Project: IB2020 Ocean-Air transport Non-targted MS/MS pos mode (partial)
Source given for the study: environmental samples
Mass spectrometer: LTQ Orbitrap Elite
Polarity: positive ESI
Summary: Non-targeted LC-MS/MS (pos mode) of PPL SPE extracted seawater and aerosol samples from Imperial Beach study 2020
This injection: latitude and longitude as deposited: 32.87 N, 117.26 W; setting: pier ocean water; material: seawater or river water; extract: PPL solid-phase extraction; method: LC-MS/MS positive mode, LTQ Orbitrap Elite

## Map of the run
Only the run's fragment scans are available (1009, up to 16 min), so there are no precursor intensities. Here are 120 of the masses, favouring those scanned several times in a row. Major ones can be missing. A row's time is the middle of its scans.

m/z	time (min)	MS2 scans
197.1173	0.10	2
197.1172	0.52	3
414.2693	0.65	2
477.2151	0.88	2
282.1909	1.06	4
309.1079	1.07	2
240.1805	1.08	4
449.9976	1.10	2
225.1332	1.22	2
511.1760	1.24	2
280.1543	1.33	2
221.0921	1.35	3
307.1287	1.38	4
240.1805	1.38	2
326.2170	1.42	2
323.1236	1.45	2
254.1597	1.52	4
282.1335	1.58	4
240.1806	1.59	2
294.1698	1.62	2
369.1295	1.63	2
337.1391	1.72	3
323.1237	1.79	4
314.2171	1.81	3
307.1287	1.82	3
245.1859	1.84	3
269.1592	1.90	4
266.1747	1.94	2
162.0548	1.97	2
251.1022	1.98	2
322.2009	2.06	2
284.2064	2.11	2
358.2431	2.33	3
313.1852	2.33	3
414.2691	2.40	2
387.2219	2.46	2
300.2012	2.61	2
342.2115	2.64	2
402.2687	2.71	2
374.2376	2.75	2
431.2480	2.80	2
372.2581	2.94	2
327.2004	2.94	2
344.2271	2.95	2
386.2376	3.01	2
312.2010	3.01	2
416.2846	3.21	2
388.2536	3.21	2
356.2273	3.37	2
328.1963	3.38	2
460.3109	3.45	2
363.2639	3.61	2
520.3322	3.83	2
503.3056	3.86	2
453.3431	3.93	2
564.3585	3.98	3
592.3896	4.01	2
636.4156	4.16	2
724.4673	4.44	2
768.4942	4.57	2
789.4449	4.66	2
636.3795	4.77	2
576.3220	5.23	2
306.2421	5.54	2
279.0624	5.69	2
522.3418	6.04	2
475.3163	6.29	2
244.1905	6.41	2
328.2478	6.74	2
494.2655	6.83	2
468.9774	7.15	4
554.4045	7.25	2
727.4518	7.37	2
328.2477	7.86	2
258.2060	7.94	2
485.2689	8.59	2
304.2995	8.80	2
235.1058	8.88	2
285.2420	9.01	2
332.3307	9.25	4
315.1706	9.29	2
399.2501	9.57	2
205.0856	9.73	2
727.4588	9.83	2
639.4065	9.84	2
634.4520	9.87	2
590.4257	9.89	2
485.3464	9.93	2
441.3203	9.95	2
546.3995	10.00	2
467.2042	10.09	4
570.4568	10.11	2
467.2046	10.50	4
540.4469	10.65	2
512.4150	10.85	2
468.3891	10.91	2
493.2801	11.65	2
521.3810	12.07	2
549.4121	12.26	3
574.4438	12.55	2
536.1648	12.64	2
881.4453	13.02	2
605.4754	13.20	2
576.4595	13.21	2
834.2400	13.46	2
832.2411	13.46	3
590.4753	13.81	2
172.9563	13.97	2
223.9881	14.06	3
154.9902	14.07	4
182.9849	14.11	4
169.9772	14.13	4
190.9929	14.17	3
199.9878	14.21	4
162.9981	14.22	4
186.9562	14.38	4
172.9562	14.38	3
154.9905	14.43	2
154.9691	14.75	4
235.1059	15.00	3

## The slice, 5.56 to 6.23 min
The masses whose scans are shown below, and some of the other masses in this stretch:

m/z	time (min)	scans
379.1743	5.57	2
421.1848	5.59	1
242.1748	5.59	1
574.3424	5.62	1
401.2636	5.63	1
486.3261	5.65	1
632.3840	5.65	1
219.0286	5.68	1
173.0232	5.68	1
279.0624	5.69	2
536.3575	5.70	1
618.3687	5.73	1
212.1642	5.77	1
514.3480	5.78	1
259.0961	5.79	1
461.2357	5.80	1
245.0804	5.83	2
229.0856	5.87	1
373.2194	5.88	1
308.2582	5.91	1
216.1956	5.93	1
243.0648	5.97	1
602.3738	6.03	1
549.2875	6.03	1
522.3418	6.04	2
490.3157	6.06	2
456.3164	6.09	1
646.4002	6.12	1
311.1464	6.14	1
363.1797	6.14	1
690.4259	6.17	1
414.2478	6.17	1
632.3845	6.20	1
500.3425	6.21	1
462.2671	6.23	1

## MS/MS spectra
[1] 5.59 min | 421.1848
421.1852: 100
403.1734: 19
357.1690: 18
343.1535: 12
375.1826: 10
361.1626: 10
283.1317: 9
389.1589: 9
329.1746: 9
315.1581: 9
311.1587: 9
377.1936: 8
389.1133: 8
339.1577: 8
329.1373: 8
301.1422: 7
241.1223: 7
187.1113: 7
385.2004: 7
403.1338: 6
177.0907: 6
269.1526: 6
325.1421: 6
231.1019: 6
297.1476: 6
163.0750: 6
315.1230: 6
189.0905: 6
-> C22H29O8+; most likely C22H28O8 as [M+H]+. No structure assigned. Estimated probability 0.88.
Assigned peaks: 163.0750 C10H11O2+ | 177.0907 C11H13O2+ | 187.1113 C13H15O+ | 189.0905 C12H13O2+ | 269.1526 C18H21O2+ | 283.1317 C18H19O3+ | 297.1476 C19H21O3+ | 301.1422 C18H21O4+ | 315.1581 C19H23O4+ | 325.1421 C20H21O4+ | 329.1373 C19H21O5+ (loss of C3H8O3) | 339.1577 C21H23O4+ | 343.1535 C20H23O5+ (loss of C2H6O3) | 357.1690 C21H25O5+ (loss of CH2O2 + H2O) | 361.1626 C20H25O6+ (loss of C2H4O2) | 377.1936 C21H29O6+ (loss of CO2) | 389.1589 C21H25O7+ (loss of CH4O) | 403.1734 C22H27O7+ (loss of H2O) | 421.1852 C22H29O8+ (precursor)

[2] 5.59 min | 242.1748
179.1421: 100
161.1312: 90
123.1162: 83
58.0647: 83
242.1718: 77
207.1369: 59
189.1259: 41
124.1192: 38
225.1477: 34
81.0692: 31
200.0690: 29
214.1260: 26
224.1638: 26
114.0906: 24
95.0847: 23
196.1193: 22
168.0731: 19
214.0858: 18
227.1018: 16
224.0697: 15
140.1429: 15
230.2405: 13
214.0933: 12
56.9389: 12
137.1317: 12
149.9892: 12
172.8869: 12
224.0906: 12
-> The ion is C13H24NO3+. Estimated probability 0.97.
Assigned peaks: 81.0692 C6H9+ | 95.0847 C7H11+ | 123.1162 C9H15+ | 137.1317 C10H17+ | 161.1312 C12H17+ | 179.1421 C12H19O+ (loss of CH5NO2) | 189.1259 C13H17O+ (loss of 2 H2O + NH3) | 207.1369 C13H19O2+ (loss of H2O + NH3) | 224.1638 C13H22NO2+ (loss of H2O) | 225.1477 C13H21O3+ (loss of NH3) | 242.1718 C13H24NO3+ (precursor)

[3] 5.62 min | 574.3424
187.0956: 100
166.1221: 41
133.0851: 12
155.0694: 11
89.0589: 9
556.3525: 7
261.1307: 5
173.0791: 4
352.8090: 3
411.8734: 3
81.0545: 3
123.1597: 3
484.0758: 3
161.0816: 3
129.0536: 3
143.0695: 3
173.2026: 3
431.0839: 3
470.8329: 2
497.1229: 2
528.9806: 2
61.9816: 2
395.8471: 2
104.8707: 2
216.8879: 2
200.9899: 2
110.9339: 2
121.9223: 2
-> Tentative composition C25H52NO13+. Estimated probability 0.65.
Assigned peaks: 89.0589 C4H9O2+ | 133.0851 C6H13O3+ | 155.0694 C8H11O3+ | 166.1221 C10H16NO+ | 173.0791 C8H13O4+ | 187.0956 C9H15O4+

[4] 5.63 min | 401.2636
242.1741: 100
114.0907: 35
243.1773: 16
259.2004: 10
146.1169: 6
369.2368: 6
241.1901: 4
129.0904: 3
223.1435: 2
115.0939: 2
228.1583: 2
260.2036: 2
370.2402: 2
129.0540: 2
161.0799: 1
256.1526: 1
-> C20H37N2O6+; most likely C20H36N2O6 as [M+H]+. No structure assigned. Estimated probability 0.99.
Assigned peaks: 114.0907 C6H12NO+ | 146.1169 C7H16NO2+ | 241.1901 C13H25N2O2+ | 242.1741 C13H24NO3+ | 259.2004 C13H27N2O3+ | 369.2368 C19H33N2O5+ (loss of CH4O)
Ranked candidates for C20H36N2O6 [M+H]+: COC(=O)CCCCCNC(=O)CCCCCNC(=O)CCCCC(=O)OC (in silico) 0.14 | other 0.86

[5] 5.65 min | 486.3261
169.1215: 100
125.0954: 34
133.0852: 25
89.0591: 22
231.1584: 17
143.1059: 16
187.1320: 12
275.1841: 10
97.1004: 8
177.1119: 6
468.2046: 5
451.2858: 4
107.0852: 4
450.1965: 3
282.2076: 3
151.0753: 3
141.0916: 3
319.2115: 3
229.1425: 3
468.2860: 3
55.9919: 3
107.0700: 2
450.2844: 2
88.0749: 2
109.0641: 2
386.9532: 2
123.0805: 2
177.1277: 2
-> C22H48NO10+; most likely C22H44O10 as [M+NH4]+. No structure assigned. Estimated probability 0.97.
Assigned peaks: 89.0591 C4H9O2+ | 97.1004 C7H13+ | 125.0954 C8H13O+ | 133.0852 C6H13O3+ | 143.1059 C8H15O2+ | 169.1215 C10H17O2+ | 177.1119 C8H17O4+ | 187.1320 C10H19O3+ | 231.1584 C12H23O4+

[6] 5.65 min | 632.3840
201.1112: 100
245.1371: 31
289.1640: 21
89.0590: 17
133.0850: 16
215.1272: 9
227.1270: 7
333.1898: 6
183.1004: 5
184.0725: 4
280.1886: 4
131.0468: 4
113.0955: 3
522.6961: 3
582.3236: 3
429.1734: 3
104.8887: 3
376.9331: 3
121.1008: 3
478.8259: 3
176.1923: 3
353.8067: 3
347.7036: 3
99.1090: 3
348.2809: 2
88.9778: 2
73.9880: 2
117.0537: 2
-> C28H58NO14+; most likely C28H54O14 as [M+NH4]+. No structure assigned. Estimated probability 0.94.
Assigned peaks: 89.0590 C4H9O2+ | 133.0850 C6H13O3+ | 183.1004 C10H15O3+ | 201.1112 C10H17O4+ | 215.1272 C11H19O4+ | 227.1270 C12H19O4+ | 245.1371 C12H21O5+ | 280.1886 C16H26NO3+ | 289.1640 C14H25O6+ | 333.1898 C16H29O7+
Ranked candidates for C28H54O14 [M+NH4]+: O=C(CCCCCCC(=O)OCCOCCOCCOCCOCCO)OCCOCCOCCOCCOCCO (in silico) 0.13 | O=C(O)CCCCCCC(=O)OCCOCCOCCOCCOCCOCCOCCOCCOCCOCCO (in silico) 0.06 | other 0.81

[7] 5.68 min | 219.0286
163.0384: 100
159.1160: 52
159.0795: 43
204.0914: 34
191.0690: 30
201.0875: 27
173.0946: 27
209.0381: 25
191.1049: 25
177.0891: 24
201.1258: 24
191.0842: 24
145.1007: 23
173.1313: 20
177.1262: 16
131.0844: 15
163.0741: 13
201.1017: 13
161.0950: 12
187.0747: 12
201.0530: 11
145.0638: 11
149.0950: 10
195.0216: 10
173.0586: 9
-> Tentative composition C11H7O5+.

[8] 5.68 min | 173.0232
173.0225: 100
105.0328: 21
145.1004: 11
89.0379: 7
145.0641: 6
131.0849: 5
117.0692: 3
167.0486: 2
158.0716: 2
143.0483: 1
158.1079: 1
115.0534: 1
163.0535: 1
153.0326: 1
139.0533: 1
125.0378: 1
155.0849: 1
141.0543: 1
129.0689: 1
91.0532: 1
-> Tentative composition C10H5O3+. Estimated probability 0.53.
Assigned peaks: 89.0379 C7H5+ (loss of C3O3) | 173.0225 C10H5O3+ (precursor)
Ranked candidates for C10H4O3 [M+H]+: naphtho[2,3-b]oxirene-2,7-dione, O=c1c2oc=2c(=O)c2ccccc12 0.07 | naphtho[1,2-b]oxirene-2,3-dione, O=c1c2oc=2c2ccccc2c1=O 0.04 | other 0.89

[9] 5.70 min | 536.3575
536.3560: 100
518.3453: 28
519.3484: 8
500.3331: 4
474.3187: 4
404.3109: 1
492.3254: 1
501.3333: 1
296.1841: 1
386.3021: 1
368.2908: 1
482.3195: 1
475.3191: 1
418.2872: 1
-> Tentative composition C30H50NO7+. Estimated probability 0.83.
Assigned peaks: 474.3187 C28H44NO5+ (loss of C2H6O2) | 500.3331 C30H46NO5+ (loss of 2 H2O) | 518.3453 C30H48NO6+ (loss of H2O) | 536.3560 C30H50NO7+ (precursor)

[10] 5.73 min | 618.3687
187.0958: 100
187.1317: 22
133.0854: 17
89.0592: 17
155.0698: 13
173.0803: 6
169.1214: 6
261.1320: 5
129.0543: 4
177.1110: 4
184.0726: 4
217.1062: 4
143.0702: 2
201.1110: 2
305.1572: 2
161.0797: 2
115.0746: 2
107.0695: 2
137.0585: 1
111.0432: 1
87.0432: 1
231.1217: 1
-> C27H56NO14+; most likely C27H52O14 as [M+NH4]+. No structure assigned. Estimated probability 0.98.
Assigned peaks: 89.0592 C4H9O2+ | 129.0543 C6H9O3+ | 133.0854 C6H13O3+ | 155.0698 C8H11O3+ | 169.1214 C10H17O2+ | 173.0803 C8H13O4+ | 177.1110 C8H17O4+ | 187.0958 C9H15O4+ | 187.1317 C10H19O3+ | 261.1320 C12H21O6+
Ranked candidates for C27H52O14 [M+NH4]+: COC(=O)CCCCC(=O)OCCOCCOCCOCCOCCOCCOCCOCCOCCOCCO (in silico) 0.09 | COCCOCCOCCOCCOCCOCCOCCOCCOCCOCCOC(=O)CCCCC(=O)O 0.08 | other 0.83

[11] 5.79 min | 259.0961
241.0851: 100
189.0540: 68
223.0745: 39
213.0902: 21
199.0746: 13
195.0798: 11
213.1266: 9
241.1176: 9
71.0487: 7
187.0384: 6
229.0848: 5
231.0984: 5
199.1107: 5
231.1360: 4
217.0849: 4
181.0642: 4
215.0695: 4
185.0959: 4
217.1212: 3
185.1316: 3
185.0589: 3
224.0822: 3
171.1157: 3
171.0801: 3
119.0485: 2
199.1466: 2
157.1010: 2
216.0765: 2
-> C15H15O4+; most likely C15H14O4 as [M+H]+. No structure assigned. Estimated probability 0.95.
Assigned peaks: 71.0487 C4H7O+ | 187.0384 C11H7O3+ (loss of C4H8O) | 189.0540 C11H9O3+ (loss of C4H6O) | 195.0798 C14H11O+ (loss of CH2O2 + H2O) | 199.0746 C13H11O2+ (loss of C2H4O2) | 213.0902 C14H13O2+ (loss of CH2O2) | 217.0849 C13H13O3+ (loss of C2H2O) | 223.0745 C15H11O2+ (loss of 2 H2O) | 229.0848 C14H13O3+ (loss of CH2O) | 241.0851 C15H13O3+ (loss of H2O)

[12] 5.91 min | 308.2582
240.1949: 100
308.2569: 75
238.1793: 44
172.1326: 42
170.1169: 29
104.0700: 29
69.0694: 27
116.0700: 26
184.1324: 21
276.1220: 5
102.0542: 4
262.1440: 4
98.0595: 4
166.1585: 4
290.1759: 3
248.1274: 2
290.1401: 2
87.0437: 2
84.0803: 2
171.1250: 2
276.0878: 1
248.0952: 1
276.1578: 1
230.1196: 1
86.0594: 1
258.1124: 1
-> The ion is C19H34NO2+. Estimated probability 1.00.
Assigned peaks: 69.0694 C5H9+ | 102.0542 C4H8NO2+ | 104.0700 C4H10NO2+ | 116.0700 C5H10NO2+ | 170.1169 C9H16NO2+ | 172.1326 C9H18NO2+ | 184.1324 C10H18NO2+ | 238.1793 C14H24NO2+ (loss of C5H10) | 240.1949 C14H26NO2+ (loss of C5H8) | 308.2569 C19H34NO2+ (precursor)

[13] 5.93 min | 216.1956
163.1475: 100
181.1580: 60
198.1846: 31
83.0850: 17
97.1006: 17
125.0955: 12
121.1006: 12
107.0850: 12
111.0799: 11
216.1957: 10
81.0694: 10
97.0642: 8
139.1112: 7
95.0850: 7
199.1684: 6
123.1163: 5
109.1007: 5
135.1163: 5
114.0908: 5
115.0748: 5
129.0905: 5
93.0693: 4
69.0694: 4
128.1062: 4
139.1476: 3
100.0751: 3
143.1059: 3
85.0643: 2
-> The ion is C12H26NO2+. Estimated probability 1.00.
Assigned peaks: 81.0694 C6H9+ | 83.0850 C6H11+ | 95.0850 C7H11+ | 97.0642 C6H9O+ | 97.1006 C7H13+ | 107.0850 C8H11+ | 109.1007 C8H13+ | 111.0799 C7H11O+ | 114.0908 C6H12NO+ | 115.0748 C6H11O2+ | 121.1006 C9H13+ | 123.1163 C9H15+ | 129.0905 C7H13O2+ (loss of C5H13N) | 135.1163 C10H15+ | 139.1112 C9H15O+ | 163.1475 C12H19+ (loss of 2 H2O + NH3) | 181.1580 C12H21O+ (loss of H2O + NH3) | 198.1846 C12H24NO+ (loss of H2O) | 199.1684 C12H23O2+ (loss of NH3) | 216.1957 C12H26NO2+ (precursor)

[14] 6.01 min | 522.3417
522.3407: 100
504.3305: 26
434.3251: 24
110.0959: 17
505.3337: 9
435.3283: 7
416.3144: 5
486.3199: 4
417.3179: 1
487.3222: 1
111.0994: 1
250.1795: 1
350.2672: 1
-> Tentative composition C29H48NO7+. Estimated probability 0.70.
Assigned peaks: 110.0959 C7H12N+ | 416.3144 C26H42NO3+ | 434.3251 C26H44NO4+ (loss of C3H4O3) | 486.3199 C29H44NO5+ (loss of 2 H2O) | 504.3305 C29H46NO6+ (loss of H2O) | 522.3407 C29H48NO7+ (precursor)

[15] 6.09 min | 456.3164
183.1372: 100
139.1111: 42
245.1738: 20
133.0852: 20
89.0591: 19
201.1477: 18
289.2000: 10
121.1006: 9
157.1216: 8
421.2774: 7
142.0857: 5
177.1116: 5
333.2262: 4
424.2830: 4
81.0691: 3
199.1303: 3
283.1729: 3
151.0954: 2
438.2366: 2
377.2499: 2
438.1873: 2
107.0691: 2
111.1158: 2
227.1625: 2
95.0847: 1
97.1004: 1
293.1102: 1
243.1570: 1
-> C21H46NO9+; most likely C21H42O9 as [M+NH4]+. No structure assigned. Estimated probability 0.98.
Assigned peaks: 89.0591 C4H9O2+ | 121.1006 C9H13+ | 133.0852 C6H13O3+ | 139.1111 C9H15O+ | 157.1216 C9H17O2+ | 177.1116 C8H17O4+ | 183.1372 C11H19O2+ | 201.1477 C11H21O3+ | 245.1738 C13H25O4+ | 421.2774 C21H41O8+ (loss of H2O + NH3)
Ranked candidates for C21H42O9 [M+NH4]+: O=C(CCCCCCCCO)OCCOCCOCCOCCOCCOCCO (in silico) 0.07 | O=C(O)CCCCCCCCOCCOCCOCCOCCOCCOCCO (in silico) 0.03 | other 0.90

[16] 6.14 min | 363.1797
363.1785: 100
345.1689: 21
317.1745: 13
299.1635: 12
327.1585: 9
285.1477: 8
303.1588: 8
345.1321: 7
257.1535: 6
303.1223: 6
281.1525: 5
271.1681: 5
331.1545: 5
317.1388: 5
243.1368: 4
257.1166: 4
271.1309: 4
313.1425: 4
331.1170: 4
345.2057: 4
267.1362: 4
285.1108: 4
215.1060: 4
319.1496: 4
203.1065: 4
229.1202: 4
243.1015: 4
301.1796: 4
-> C20H27O6+; most likely C20H26O6 as [M+H]+. No structure assigned. Estimated probability 0.97.
Assigned peaks: 203.1065 C13H15O2+ | 215.1060 C14H15O2+ | 229.1202 C15H17O2+ | 243.1368 C16H19O2+ | 257.1166 C16H17O3+ | 267.1362 C18H19O2+ | 271.1309 C17H19O3+ (loss of C3H8O3) | 271.1681 C18H23O2+ (loss of C2H4O4) | 281.1525 C19H21O2+ | 285.1108 C17H17O4+ | 285.1477 C18H21O3+ (loss of C2H6O3) | 299.1635 C19H23O3+ (loss of CH2O2 + H2O) | 303.1223 C17H19O5+ (loss of C3H8O) | 313.1425 C19H21O4+ | 327.1585 C20H23O4+ (loss of 2 H2O) | 345.1689 C20H25O5+ (loss of H2O) | 363.1785 C20H27O6+ (precursor)

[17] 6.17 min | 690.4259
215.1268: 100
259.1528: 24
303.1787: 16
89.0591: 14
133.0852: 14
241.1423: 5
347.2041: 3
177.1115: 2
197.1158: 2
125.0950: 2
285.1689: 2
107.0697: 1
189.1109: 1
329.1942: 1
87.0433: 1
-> C31H64NO15+; most likely C31H60O15 as [M+NH4]+. No structure assigned. Estimated probability 0.99.
Assigned peaks: 89.0591 C4H9O2+ | 133.0852 C6H13O3+ | 215.1268 C11H19O4+ | 241.1423 C13H21O4+ | 259.1528 C13H23O5+ | 303.1787 C15H27O6+
Ranked candidates for C31H60O15 [M+NH4]+: O=C(O)CCCCCCCC(=O)OCCOCCOCCOCCOCCOCCOCCOCCOCCOCCOCCO (in silico) 0.20 | other 0.80

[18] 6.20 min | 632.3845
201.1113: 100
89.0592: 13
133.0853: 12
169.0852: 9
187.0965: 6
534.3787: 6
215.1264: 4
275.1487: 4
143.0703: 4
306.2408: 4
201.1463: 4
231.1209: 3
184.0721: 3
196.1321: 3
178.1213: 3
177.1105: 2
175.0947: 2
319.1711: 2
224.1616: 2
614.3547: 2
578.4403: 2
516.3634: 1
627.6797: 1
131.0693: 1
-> C28H58NO14+; most likely C28H54O14 as [M+NH4]+. No structure assigned. Estimated probability 0.97.
Assigned peaks: 89.0592 C4H9O2+ | 133.0853 C6H13O3+ | 169.0852 C9H13O3+ | 187.0965 C9H15O4+ | 201.1113 C10H17O4+ | 215.1264 C11H19O4+
Ranked candidates for C28H54O14 [M+NH4]+: COC(=O)CCCCCC(=O)OCCOCCOCCOCCOCCOCCOCCOCCOCCOCCO (in silico) 0.09 | O=C(O)CCCCCCC(=O)OCCOCCOCCOCCOCCOCCOCCOCCOCCOCCO (in silico) 0.03 | other 0.88

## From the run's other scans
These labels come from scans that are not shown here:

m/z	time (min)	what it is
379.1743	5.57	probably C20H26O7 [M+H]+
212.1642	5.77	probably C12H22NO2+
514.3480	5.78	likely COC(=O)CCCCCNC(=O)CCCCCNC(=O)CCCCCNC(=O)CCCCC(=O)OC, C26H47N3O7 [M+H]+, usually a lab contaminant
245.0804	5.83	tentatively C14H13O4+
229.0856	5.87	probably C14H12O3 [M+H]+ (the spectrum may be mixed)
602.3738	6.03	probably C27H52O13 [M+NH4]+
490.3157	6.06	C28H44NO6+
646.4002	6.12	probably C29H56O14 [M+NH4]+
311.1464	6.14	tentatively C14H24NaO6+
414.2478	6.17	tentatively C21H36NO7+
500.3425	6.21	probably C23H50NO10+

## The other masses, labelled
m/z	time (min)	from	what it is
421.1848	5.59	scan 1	probably C22H28O8 [M+H]+
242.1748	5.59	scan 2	C13H24NO3+
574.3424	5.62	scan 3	tentatively C25H52NO13+
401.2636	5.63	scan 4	probably C20H36N2O6 [M+H]+
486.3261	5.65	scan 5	probably C22H44O10 [M+NH4]+
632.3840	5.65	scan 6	probably C28H54O14 [M+NH4]+
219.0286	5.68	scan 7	tentatively C11H7O5+
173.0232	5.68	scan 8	tentatively C10H5O3+
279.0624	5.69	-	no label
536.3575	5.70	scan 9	tentatively C30H50NO7+
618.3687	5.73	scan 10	probably C27H52O14 [M+NH4]+
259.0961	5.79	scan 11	probably C15H14O4 [M+H]+
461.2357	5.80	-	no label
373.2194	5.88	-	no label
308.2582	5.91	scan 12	C19H34NO2+
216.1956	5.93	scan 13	C12H26NO2+
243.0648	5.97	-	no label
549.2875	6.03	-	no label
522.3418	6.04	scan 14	tentatively C29H48NO7+
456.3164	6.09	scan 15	probably C21H42O9 [M+NH4]+
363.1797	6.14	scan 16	probably C20H26O6 [M+H]+
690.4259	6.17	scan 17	probably C31H60O15 [M+NH4]+
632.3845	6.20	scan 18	probably C28H54O14 [M+NH4]+
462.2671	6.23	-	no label